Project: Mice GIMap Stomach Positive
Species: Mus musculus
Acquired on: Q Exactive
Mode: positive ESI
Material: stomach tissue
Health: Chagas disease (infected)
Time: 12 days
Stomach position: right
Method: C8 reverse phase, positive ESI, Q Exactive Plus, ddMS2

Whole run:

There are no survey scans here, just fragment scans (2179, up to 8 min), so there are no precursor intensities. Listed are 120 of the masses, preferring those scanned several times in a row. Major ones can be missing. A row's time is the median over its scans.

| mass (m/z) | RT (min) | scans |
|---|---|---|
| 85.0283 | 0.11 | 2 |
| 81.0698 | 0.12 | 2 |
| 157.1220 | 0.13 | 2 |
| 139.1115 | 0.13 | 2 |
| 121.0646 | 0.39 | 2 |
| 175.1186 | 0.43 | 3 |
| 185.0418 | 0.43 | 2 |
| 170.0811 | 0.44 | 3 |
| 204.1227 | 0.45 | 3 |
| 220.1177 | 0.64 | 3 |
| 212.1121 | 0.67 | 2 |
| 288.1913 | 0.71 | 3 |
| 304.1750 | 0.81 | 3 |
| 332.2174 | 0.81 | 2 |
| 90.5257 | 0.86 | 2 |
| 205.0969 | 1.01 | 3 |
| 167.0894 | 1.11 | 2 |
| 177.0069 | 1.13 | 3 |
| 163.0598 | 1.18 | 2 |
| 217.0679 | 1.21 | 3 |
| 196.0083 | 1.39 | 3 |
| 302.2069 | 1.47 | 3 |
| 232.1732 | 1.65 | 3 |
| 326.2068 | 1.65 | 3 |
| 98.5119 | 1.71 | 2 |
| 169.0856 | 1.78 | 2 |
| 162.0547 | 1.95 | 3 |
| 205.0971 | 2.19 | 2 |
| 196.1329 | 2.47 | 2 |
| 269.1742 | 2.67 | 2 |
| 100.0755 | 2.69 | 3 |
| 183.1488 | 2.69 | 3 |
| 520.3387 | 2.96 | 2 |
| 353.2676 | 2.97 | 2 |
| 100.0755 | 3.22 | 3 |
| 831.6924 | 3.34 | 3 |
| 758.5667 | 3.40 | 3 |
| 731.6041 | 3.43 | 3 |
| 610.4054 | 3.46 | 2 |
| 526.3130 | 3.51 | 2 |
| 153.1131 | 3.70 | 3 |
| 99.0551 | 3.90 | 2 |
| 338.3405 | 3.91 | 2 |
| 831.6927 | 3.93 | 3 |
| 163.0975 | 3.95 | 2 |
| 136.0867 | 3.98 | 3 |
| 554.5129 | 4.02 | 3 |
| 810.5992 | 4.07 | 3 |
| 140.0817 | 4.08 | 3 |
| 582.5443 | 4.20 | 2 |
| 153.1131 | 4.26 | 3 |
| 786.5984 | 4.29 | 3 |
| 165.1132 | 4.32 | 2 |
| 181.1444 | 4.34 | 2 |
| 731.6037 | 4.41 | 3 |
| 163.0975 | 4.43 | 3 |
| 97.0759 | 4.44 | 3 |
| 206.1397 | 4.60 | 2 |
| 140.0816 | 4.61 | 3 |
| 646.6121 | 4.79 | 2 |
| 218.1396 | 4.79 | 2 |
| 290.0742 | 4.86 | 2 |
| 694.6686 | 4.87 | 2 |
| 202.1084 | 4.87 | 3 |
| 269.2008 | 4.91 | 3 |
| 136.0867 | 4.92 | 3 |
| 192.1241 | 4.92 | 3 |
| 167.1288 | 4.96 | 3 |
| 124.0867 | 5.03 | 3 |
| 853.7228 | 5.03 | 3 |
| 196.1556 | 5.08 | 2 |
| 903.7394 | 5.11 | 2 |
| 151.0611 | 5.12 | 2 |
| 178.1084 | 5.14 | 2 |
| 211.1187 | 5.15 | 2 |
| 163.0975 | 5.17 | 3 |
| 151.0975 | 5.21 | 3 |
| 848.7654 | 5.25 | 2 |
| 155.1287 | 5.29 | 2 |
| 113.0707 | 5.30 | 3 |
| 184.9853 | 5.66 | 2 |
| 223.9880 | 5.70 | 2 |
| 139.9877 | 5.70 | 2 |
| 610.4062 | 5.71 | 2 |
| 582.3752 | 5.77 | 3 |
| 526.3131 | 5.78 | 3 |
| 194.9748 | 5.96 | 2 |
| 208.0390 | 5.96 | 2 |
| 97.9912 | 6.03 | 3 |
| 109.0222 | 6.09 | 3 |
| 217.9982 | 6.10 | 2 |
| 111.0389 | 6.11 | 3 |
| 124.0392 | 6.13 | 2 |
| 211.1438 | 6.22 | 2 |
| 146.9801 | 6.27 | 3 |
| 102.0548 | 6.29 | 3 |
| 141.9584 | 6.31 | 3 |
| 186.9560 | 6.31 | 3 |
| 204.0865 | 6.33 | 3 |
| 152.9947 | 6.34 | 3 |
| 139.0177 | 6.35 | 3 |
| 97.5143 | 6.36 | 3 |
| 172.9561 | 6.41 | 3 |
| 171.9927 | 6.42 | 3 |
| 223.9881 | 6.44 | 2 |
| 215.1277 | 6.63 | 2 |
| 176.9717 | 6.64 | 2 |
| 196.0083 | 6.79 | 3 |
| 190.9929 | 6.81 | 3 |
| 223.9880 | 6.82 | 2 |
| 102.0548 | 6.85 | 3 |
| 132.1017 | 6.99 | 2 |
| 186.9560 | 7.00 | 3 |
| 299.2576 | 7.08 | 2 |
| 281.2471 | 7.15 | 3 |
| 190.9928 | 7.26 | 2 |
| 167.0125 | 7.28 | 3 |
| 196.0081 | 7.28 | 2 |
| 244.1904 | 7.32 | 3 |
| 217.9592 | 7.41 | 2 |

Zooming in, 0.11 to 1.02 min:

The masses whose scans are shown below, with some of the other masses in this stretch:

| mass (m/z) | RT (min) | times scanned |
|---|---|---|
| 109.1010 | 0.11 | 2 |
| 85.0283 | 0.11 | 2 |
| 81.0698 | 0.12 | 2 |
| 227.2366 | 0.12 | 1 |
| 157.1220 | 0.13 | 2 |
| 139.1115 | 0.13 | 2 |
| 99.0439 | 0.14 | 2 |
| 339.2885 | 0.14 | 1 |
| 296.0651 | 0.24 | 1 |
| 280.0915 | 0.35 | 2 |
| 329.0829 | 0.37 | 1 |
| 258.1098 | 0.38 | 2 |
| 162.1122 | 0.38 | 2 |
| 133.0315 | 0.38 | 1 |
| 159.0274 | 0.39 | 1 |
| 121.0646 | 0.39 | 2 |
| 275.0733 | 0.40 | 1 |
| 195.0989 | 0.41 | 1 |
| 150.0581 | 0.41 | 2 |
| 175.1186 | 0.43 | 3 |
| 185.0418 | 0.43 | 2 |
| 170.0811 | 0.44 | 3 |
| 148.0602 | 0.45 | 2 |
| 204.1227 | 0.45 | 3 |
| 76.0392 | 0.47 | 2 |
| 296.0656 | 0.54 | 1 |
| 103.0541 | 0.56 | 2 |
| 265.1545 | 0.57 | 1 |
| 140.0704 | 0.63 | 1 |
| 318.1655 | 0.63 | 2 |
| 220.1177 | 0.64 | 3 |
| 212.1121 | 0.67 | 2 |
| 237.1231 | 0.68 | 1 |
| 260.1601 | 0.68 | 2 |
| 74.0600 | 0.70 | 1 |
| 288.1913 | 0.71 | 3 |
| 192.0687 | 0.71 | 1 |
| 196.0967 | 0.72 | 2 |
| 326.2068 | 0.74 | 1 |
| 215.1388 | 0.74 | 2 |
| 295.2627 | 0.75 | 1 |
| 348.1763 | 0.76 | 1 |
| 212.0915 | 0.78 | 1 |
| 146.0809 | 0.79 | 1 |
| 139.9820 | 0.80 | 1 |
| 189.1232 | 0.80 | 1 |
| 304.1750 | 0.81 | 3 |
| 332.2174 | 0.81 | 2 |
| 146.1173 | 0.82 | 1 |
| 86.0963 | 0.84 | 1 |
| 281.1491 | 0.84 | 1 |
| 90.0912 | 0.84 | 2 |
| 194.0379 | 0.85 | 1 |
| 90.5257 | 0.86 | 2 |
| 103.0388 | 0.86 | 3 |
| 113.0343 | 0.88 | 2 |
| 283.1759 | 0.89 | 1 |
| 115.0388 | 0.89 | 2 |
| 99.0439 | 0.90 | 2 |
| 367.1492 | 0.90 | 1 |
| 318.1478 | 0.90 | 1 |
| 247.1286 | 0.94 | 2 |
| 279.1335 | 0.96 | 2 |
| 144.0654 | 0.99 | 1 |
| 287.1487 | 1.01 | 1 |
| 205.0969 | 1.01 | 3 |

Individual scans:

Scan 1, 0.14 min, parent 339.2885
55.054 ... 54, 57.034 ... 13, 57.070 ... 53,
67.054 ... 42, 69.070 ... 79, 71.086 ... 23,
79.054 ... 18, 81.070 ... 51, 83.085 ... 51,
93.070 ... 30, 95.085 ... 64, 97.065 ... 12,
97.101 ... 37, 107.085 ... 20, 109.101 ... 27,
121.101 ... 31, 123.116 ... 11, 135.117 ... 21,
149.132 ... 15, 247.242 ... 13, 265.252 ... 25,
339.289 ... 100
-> C21H39O3+; most likely C21H40O4 as [M+H-H2O]+. No structure assigned.
Peak formulas, by exact mass:
55.054: C4H7+
57.034: C3H5O+
57.070: C4H9+
67.054: C5H7+
69.070: C5H9+
71.086: C5H11+
79.054: C6H7+
81.070: C6H9+
83.085: C6H11+
93.070: C7H9+
95.085: C7H11+
97.065: C6H9O+
97.101: C7H13+
107.085: C8H11+
109.101: C8H13+
121.101: C9H13+
123.116: C9H15+
135.117: C10H15+
149.132: C11H17+
247.242: C18H31+
265.252: C18H33O+
339.289: C21H39O3+ precursor

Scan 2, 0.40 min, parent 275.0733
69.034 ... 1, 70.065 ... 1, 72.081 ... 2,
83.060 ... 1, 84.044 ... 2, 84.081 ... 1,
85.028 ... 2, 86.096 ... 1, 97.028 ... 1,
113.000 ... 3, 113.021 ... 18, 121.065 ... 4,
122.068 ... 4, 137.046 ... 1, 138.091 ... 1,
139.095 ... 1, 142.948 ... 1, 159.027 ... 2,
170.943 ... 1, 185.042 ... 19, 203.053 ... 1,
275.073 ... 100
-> C9H16NaO8+; most likely C9H16O8 as [M+Na]+. No structure assigned.
Peak formulas, by exact mass:
69.034: C4H5O+
85.028: C4H5O2+
113.021: C3H6NaO3+
121.065: C8H9O+
185.042: C6H10NaO5+
203.053: C6H12NaO6+
275.073: C9H16NaO8+ precursor

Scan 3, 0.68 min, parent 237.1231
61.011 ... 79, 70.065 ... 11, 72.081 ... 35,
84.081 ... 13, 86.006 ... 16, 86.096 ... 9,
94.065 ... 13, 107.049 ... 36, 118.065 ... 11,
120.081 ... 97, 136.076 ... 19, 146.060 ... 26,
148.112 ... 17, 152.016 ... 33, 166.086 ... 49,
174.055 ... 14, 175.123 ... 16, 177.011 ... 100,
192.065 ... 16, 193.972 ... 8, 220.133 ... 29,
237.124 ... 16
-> C12H17N2O3+; most likely C12H16N2O3 as [M+H]+. No structure assigned.
Possible structures for C12H16N2O3 [M+H]+ (probability):
Ala-phe, CC(N)C(=O)NC(Cc1ccccc1)C(=O)O: 29%
beta-Ala-Phe, NCCC(=O)NC(Cc1ccccc1)C(=O)O: 4%
none of these: 67%
Peak formulas, by exact mass:
70.065: C4H8N+
72.081: C4H10N+
84.081: C5H10N+
86.096: C5H12N+
94.065: C6H8N+
107.049: C7H7O+
118.065: C8H8N+
120.081: C8H10N+
136.076: C8H10NO+
146.060: C9H8NO+
148.112: C10H14N+
166.086: C9H12NO2+
174.055: C10H8NO2+
175.123: C11H15N2+
192.065: C10H10NO3+
237.124: C12H17N2O3+ precursor

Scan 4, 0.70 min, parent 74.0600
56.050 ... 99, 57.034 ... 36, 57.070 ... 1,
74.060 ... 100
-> [M+H]+ of C3H7NO; best candidate, uncertain: Aminoacetone, CC(=O)CN.
Possible structures for C3H7NO [M+H]+ (probability):
Aminoacetone, CC(=O)CN: 52%
none of these: 48%
Peak formulas, by exact mass:
56.050: C3H6N+
57.034: C3H5O+
74.060: C3H8NO+ precursor

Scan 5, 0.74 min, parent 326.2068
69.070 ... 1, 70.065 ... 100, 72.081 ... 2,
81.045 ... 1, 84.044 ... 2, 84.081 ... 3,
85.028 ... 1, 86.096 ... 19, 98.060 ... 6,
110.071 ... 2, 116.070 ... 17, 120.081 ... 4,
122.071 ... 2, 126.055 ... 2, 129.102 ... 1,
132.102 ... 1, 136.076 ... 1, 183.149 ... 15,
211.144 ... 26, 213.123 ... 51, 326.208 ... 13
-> Tentatively Ile-Pro-Pro, CCC(C)C(N)C(=O)N1CCCC1C(=O)N1CCCC1C(=O)O or a related isomer (C16H27N3O4, [M+H]+).
Peak formulas, by exact mass:
70.065: C4H8N+
86.096: C5H12N+
98.060: C5H8NO+
116.070: C5H10NO2+
183.149: C10H19N2O+
211.144: C11H19N2O2+
213.123: C10H17N2O3+
326.208: C16H28N3O4+ precursor

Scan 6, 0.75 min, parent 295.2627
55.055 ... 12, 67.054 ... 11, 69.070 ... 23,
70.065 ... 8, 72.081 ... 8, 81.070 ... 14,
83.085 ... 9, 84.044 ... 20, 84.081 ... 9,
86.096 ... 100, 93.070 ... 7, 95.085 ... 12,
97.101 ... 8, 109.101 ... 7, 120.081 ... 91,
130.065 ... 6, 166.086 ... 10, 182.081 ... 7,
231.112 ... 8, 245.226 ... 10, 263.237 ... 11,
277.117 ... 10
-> Neutral losses: CH4O to 263.237. Low-mass fragments fit 109.101 C8H13+, 97.101 C7H13+, 95.085 C7H11+, 93.070 C7H9+, 86.096 C5H12N+, 84.081 C5H10N+, 84.044 C4H6NO+, 83.085 C6H11+, 81.070 C6H9+, 72.081 C4H10N+, 70.065 C4H8N+, 69.070 C5H9+, 67.054 C5H7+, 55.055 C4H7+.

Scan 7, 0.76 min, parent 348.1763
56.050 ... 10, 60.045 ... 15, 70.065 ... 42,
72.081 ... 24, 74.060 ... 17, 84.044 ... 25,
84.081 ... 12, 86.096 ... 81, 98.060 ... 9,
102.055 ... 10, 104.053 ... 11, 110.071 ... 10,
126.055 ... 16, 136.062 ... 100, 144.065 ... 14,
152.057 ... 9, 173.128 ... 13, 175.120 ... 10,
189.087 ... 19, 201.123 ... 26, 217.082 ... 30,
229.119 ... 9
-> C14H26N3O7+; most likely C14H25N3O7 as [M+H]+. No structure assigned.
Peak formulas, by exact mass:
56.050: C3H6N+
60.045: C2H6NO+
70.065: C4H8N+
72.081: C4H10N+
74.060: C3H8NO+
84.044: C4H6NO+
84.081: C5H10N+
86.096: C5H12N+
98.060: C5H8NO+
102.055: C4H8NO2+
110.071: C5H8N3+
126.055: C6H8NO2+
144.065: C6H10NO3+
173.128: C8H17N2O2+
189.087: C7H13N2O4+
201.123: C9H17N2O3+
217.082: C8H13N2O5+
229.119: C10H17N2O4+

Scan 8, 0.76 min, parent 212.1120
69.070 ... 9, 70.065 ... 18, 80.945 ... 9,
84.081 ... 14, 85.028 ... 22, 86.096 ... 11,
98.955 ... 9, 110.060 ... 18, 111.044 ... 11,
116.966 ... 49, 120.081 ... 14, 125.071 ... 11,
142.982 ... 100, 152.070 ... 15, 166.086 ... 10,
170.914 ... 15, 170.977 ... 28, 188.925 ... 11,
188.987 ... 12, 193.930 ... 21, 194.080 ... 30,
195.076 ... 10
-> Tentative composition C7H18NO6+. Much of the strong signal is not assigned to this ion.

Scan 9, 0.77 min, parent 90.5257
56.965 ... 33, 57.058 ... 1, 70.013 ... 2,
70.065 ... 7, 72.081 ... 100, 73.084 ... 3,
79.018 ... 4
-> No confident match or formula.

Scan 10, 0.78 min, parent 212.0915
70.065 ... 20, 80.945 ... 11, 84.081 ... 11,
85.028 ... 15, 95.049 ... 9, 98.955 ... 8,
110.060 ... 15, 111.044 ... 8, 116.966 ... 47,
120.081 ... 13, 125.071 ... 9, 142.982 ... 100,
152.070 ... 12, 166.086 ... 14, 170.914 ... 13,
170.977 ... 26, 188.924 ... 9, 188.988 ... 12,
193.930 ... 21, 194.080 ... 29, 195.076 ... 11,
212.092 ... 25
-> The ion is C10H14NO4+. A better scan would help confirm this. Much of the strong signal is not assigned to this ion.

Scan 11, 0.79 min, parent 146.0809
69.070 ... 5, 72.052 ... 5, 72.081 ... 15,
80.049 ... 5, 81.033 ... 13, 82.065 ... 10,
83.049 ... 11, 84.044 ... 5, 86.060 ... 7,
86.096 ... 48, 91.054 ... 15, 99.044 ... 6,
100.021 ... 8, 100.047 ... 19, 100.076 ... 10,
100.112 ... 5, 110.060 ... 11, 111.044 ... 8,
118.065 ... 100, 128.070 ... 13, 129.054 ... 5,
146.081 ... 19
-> Tentative composition C6H12NO3+.

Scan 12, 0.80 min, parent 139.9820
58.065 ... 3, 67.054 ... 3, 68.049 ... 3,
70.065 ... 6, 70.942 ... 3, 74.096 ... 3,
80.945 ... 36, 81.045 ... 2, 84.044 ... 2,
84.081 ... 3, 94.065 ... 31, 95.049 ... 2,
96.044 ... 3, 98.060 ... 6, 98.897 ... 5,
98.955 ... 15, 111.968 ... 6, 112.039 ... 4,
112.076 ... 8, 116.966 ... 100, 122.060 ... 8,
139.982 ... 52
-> Likely inorganic or metal-containing ion.

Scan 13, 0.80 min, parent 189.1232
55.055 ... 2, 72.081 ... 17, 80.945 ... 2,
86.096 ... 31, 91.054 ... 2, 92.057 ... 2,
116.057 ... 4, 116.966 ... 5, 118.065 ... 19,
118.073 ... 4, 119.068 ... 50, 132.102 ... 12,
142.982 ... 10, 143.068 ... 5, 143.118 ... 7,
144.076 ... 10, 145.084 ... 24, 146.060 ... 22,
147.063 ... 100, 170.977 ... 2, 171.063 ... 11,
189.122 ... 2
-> The ion is C8H17N2O3+. Much of the strong signal is not assigned to this ion.

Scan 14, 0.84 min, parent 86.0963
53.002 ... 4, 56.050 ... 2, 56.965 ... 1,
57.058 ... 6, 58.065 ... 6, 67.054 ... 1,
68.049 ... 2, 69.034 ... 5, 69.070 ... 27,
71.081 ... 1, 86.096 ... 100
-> C5H12N+; most likely C5H11N as [M+H]+. No structure assigned.
Possible structures for C5H11N [M+H]+ (probability):
pentan-2-imine, CCCC(C)=N: 7%
Piperidine, C1CCNCC1: 7%
none of these: 86%
Peak formulas, by exact mass:
56.050: C3H6N+
58.065: C3H8N+
69.070: C5H9+
86.096: C5H12N+ precursor

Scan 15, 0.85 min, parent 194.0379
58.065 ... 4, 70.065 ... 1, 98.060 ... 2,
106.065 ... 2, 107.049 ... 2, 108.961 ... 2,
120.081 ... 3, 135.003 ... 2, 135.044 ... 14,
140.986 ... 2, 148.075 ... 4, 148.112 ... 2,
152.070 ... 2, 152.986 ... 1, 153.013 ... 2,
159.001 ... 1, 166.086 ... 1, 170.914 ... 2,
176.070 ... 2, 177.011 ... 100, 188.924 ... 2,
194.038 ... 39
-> Likely iron adduct ion: FeC9H14O+.

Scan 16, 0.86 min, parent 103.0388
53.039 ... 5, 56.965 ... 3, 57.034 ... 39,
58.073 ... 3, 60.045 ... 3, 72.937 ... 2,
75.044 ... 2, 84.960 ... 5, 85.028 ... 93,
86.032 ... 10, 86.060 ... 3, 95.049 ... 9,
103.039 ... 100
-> Tentative composition C4H7O3+.
Peak formulas, by exact mass:
57.034: C3H5O+
85.028: C4H5O2+
103.039: C4H7O3+ precursor

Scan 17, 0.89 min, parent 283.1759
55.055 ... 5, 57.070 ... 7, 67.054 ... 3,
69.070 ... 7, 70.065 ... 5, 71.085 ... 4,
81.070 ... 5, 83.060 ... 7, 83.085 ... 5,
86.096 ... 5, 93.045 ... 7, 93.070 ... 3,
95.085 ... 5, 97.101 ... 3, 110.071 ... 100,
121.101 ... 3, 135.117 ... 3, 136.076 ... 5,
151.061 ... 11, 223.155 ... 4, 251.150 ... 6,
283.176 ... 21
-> C13H23N4O3+; most likely C13H22N4O3 as [M+H]+. No structure assigned.
Possible structures for C13H22N4O3 [M+H]+ (probability):
COC(=O)C(Cc1cnc[nH]1)NC(=O)C(N)CC(C)C (in silico): 5%
COC(=O)C(CC(C)C)NC(=O)C(N)Cc1cnc[nH]1: 4%
CCC(C)C(NC(=O)C(N)Cc1cnc[nH]1)C(=O)OC (in silico): 3%
none of these: 88%
Peak formulas, by exact mass:
55.055: C4H7+
57.070: C4H9+
69.070: C5H9+
70.065: C4H8N+
81.070: C6H9+
83.060: C4H7N2+
83.085: C6H11+
86.096: C5H12N+
93.045: C5H5N2+
95.085: C7H11+
110.071: C5H8N3+
136.076: C8H10NO+
151.061: C6H7N4O+
251.150: C12H19N4O2+
283.176: C13H23N4O3+ precursor

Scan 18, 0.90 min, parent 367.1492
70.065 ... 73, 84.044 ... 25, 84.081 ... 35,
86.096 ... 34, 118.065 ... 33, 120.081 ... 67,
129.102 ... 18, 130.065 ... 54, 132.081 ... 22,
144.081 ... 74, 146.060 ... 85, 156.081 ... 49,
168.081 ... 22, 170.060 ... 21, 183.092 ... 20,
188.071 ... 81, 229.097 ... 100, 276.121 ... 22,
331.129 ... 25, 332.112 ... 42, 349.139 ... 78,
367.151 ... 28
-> Tentative composition C17H23N2O7+. Another ion of the same compound would help confirm this.
Peak formulas, by exact mass:
70.065: C4H8N+
84.044: C4H6NO+
84.081: C5H10N+
86.096: C5H12N+
118.065: C8H8N+
120.081: C8H10N+
129.102: C6H13N2O+
130.065: C9H8N+
132.081: C9H10N+
144.081: C10H10N+
146.060: C9H8NO+
156.081: C11H10N+
168.081: C12H10N+
170.060: C11H8NO+
183.092: C12H11N2+
188.071: C11H10NO2+
229.097: C13H13N2O2+
331.129: C17H19N2O5+
332.112: C17H18NO6+
349.139: C17H21N2O6+
367.151: C17H23N2O7+ precursor

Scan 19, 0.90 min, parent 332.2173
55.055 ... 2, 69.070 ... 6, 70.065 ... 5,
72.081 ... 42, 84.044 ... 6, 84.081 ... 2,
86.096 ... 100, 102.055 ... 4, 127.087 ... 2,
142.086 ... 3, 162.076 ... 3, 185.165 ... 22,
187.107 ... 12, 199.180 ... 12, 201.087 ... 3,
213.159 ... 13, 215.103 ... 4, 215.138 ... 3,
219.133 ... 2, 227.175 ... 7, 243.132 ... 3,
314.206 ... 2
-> C15H30N3O5+; most likely C15H29N3O5 as [M+H]+. No structure assigned. Class: Polypeptides.
Possible structures for C15H29N3O5 [M+H]+ (probability):
Ile-Ile-Ser, CCC(C)C(N)C(=O)NC(C(=O)NC(CO)C(=O)O)C(C)CC: 9%
Ile-Leu-Ser, CCC(C)C(N)C(=O)NC(CC(C)C)C(=O)NC(CO)C(=O)O: 8%
Leu-Ile-Ser, CCC(C)C(NC(=O)C(N)CC(C)C)C(=O)NC(CO)C(=O)O: 7%
Leu-Leu-Ser, CC(C)CC(N)C(=O)NC(CC(C)C)C(=O)NC(CO)C(=O)O: 5%
none of these: 71%
Peak formulas, by exact mass:
69.070: C5H9+
70.065: C4H8N+
72.081: C4H10N+
84.044: C4H6NO+
86.096: C5H12N+
102.055: C4H8NO2+
185.165: C10H21N2O+
187.107: C8H15N2O3+
199.180: C11H23N2O+
213.159: C11H21N2O2+
215.103: C9H15N2O4+
227.175: C12H23N2O2+

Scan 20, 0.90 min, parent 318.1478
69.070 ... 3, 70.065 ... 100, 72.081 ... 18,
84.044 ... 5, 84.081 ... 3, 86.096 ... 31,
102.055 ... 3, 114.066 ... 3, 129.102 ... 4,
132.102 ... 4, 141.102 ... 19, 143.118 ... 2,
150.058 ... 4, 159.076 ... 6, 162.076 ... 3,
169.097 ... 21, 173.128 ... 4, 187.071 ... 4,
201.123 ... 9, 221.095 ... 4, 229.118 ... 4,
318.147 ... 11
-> Tentatively Pro-Ala-Met, CSCCC(NC(=O)C(C)NC(=O)C1CCCN1)C(=O)O or a related isomer (C13H23N3O4S, [M+H]+). Class: Carboxylic acids and derivatives.
Peak formulas, by exact mass:
70.065: C4H8N+
72.081: C4H10N+
84.044: C4H6NO+
86.096: C5H12N+
129.102: C6H13N2O+
141.102: C7H13N2O+
159.076: C6H11N2O3+
169.097: C8H13N2O2+
173.128: C8H17N2O2+
201.123: C9H17N2O3+
229.118: C10H17N2O4+
318.147: C13H24N3O4S+ precursor

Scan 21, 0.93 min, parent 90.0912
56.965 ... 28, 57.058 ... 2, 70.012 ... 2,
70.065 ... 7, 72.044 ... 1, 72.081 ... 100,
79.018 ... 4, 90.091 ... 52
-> Tentatively Dimethylethanolamine, CN(C)CCO or a related isomer (C4H11NO, [M+H]+). Class: Organonitrogen compounds.
Possible structures for C4H11NO [M+H]+ (probability):
Dimethylethanolamine, CN(C)CCO: 49%
none of these: 51%
Peak formulas, by exact mass:
72.081: C4H10N+
90.091: C4H12NO+ precursor

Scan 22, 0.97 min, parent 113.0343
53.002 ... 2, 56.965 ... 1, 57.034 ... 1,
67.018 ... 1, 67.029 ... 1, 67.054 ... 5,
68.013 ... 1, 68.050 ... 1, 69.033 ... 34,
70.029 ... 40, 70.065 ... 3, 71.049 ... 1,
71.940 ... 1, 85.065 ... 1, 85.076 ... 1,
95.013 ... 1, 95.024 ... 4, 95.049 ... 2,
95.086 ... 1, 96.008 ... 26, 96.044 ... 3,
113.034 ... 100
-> Tentatively Uracil, O=c1cc[nH]c(=O)[nH]1 or a related isomer (C4H4N2O2, [M+H]+).
Possible structures for C4H4N2O2 [M+H]+ (probability):
Uracil, O=c1cc[nH]c(=O)[nH]1: 40%
none of these: 60%
Peak formulas, by exact mass:
53.002: C3HO+
70.029: C3H4NO+
95.024: C4H3N2O+
96.008: C4H2NO2+
113.034: C4H5N2O2+ precursor

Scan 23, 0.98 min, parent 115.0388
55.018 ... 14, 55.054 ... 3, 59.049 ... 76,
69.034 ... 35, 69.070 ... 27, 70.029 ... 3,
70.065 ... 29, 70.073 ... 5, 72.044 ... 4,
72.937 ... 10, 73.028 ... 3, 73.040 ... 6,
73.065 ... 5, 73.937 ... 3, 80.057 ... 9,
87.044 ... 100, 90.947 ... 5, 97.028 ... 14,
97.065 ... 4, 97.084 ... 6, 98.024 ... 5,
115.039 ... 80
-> Neutral losses: H2O to 97.028, CO to 87.044, CH2O2 to 69.034, C2H4O2 to 55.018. Low-mass fragments fit 97.028 C5H5O2+, 87.044 C4H7O2+, 73.040 C2H5N2O+, 69.034 C4H5O+, 59.049 C3H7O+, 55.018 C3H3O+.

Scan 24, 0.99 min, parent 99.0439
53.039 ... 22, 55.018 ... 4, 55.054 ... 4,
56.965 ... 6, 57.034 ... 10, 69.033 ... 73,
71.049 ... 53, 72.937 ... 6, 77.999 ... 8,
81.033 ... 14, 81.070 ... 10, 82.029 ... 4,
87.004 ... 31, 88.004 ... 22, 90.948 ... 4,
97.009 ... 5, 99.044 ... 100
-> Tentative composition C5H7O2+.
Possible structures (probability):
4-methylfuran-3-one, CC1=COCC1=O as [M+H]+: 6%
Levulinic acid, CC(=O)CCC(=O)O as [M+H-H2O]+: 4%
none of these: 90%
Peak formulas, by exact mass:
53.039: C4H5+
55.018: C3H3O+
55.054: C4H7+
57.034: C3H5O+
69.033: C4H5O+
71.049: C4H7O+
81.033: C5H5O+
99.044: C5H7O2+ precursor

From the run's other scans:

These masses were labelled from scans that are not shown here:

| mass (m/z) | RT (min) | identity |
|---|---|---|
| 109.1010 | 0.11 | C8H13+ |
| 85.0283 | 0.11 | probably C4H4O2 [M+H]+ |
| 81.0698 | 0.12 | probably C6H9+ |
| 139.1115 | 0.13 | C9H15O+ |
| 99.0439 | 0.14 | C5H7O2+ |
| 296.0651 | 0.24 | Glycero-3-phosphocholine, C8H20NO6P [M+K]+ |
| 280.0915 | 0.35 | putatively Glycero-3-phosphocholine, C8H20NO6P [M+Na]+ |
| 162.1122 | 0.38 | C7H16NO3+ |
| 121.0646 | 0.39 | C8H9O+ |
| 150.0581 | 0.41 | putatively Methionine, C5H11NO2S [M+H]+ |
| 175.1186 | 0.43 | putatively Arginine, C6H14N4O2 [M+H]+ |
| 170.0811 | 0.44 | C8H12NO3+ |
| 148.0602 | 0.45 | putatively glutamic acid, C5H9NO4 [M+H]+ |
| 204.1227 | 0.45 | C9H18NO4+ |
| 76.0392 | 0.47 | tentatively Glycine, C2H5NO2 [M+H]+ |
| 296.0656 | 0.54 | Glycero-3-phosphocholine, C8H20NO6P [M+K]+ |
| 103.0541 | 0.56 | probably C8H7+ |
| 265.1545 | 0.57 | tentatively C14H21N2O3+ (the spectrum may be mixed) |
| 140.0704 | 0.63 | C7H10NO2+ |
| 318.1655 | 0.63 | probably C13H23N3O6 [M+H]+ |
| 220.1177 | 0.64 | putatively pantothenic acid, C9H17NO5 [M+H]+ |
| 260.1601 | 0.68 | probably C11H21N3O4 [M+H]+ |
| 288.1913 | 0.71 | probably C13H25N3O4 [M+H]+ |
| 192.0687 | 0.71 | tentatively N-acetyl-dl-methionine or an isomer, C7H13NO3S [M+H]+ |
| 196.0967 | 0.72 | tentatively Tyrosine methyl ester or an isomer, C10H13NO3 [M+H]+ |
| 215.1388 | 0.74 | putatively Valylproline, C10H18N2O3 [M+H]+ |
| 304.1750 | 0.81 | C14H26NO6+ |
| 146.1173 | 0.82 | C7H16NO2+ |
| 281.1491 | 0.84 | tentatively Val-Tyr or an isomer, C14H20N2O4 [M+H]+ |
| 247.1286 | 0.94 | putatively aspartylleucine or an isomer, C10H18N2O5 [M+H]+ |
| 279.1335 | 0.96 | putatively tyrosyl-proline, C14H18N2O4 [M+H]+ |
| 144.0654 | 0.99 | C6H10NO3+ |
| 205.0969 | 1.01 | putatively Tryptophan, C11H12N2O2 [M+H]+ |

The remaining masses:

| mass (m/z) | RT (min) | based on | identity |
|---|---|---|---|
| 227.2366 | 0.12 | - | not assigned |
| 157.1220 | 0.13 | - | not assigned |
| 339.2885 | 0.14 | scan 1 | probably C21H40O4 [M+H-H2O]+ |
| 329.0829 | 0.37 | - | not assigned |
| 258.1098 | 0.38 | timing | probably [M+H]+ of the molecule that gives 280.0915 (putatively Glycero-3-phosphocholine) |
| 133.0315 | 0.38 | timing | probably [M+H-NH3]+ of the molecule that gives 150.0581 (putatively Methionine) |
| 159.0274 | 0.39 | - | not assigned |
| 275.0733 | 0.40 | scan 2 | probably C9H16O8 [M+Na]+ |
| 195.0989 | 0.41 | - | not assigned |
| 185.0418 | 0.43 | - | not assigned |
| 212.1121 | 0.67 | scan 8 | tentatively C7H18NO6+ (the spectrum may be mixed) |
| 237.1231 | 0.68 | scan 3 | probably C12H16N2O3 [M+H]+ |
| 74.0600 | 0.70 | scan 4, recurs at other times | tentatively Aminoacetone, C3H7NO [M+H]+ (perhaps background, or a peak's tail) |
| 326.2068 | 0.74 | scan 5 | tentatively Ile-Pro-Pro or an isomer, C16H27N3O4 [M+H]+ |
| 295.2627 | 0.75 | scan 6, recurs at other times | not assigned (perhaps background, or a peak's tail) |
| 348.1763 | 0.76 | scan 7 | probably C14H25N3O7 [M+H]+ |
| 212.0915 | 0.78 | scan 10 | probably C10H14NO4+ (the spectrum may be mixed) |
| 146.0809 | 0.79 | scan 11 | tentatively C6H12NO3+ |
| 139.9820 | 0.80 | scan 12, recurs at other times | probably an inorganic or metal-containing ion (perhaps background, or a peak's tail) |
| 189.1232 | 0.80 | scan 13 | probably C8H17N2O3+ (the spectrum may be mixed) |
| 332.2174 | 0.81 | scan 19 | probably C15H29N3O5 [M+H]+ |
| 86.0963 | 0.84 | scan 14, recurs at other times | probably C5H11N [M+H]+ (perhaps background, or a peak's tail) |
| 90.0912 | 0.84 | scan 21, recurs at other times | tentatively Dimethylethanolamine or an isomer, C4H11NO [M+H]+ (perhaps background, or a peak's tail) |
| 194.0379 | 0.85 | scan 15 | probably an iron adduct ion |
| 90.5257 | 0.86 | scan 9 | not assigned |
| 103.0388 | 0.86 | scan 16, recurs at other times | tentatively C4H7O3+ (perhaps background, or a peak's tail) |
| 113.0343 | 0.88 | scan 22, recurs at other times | tentatively Uracil or an isomer, C4H4N2O2 [M+H]+ (perhaps background, or a peak's tail) |
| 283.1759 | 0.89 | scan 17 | probably C13H22N4O3 [M+H]+ |
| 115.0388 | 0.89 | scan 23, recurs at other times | not assigned (perhaps background, or a peak's tail) |
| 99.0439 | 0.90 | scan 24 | tentatively C5H7O2+ |
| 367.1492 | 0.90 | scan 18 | tentatively C17H23N2O7+ |
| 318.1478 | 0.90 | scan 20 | tentatively Pro-Ala-Met or an isomer, C13H23N3O4S [M+H]+ |
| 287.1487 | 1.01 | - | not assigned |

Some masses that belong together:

- At 0.35 min, 2 masses probably come from one molecule, putatively Glycero-3-phosphocholine (C8H20NO6P): 280.0915 [M+Na]+ and 258.1098 [M+H]+.
- At 0.41 min, 2 masses probably come from one molecule, putatively Methionine (C5H11NO2S): 150.0581 [M+H]+ and 133.0315 [M+H-NH3]+.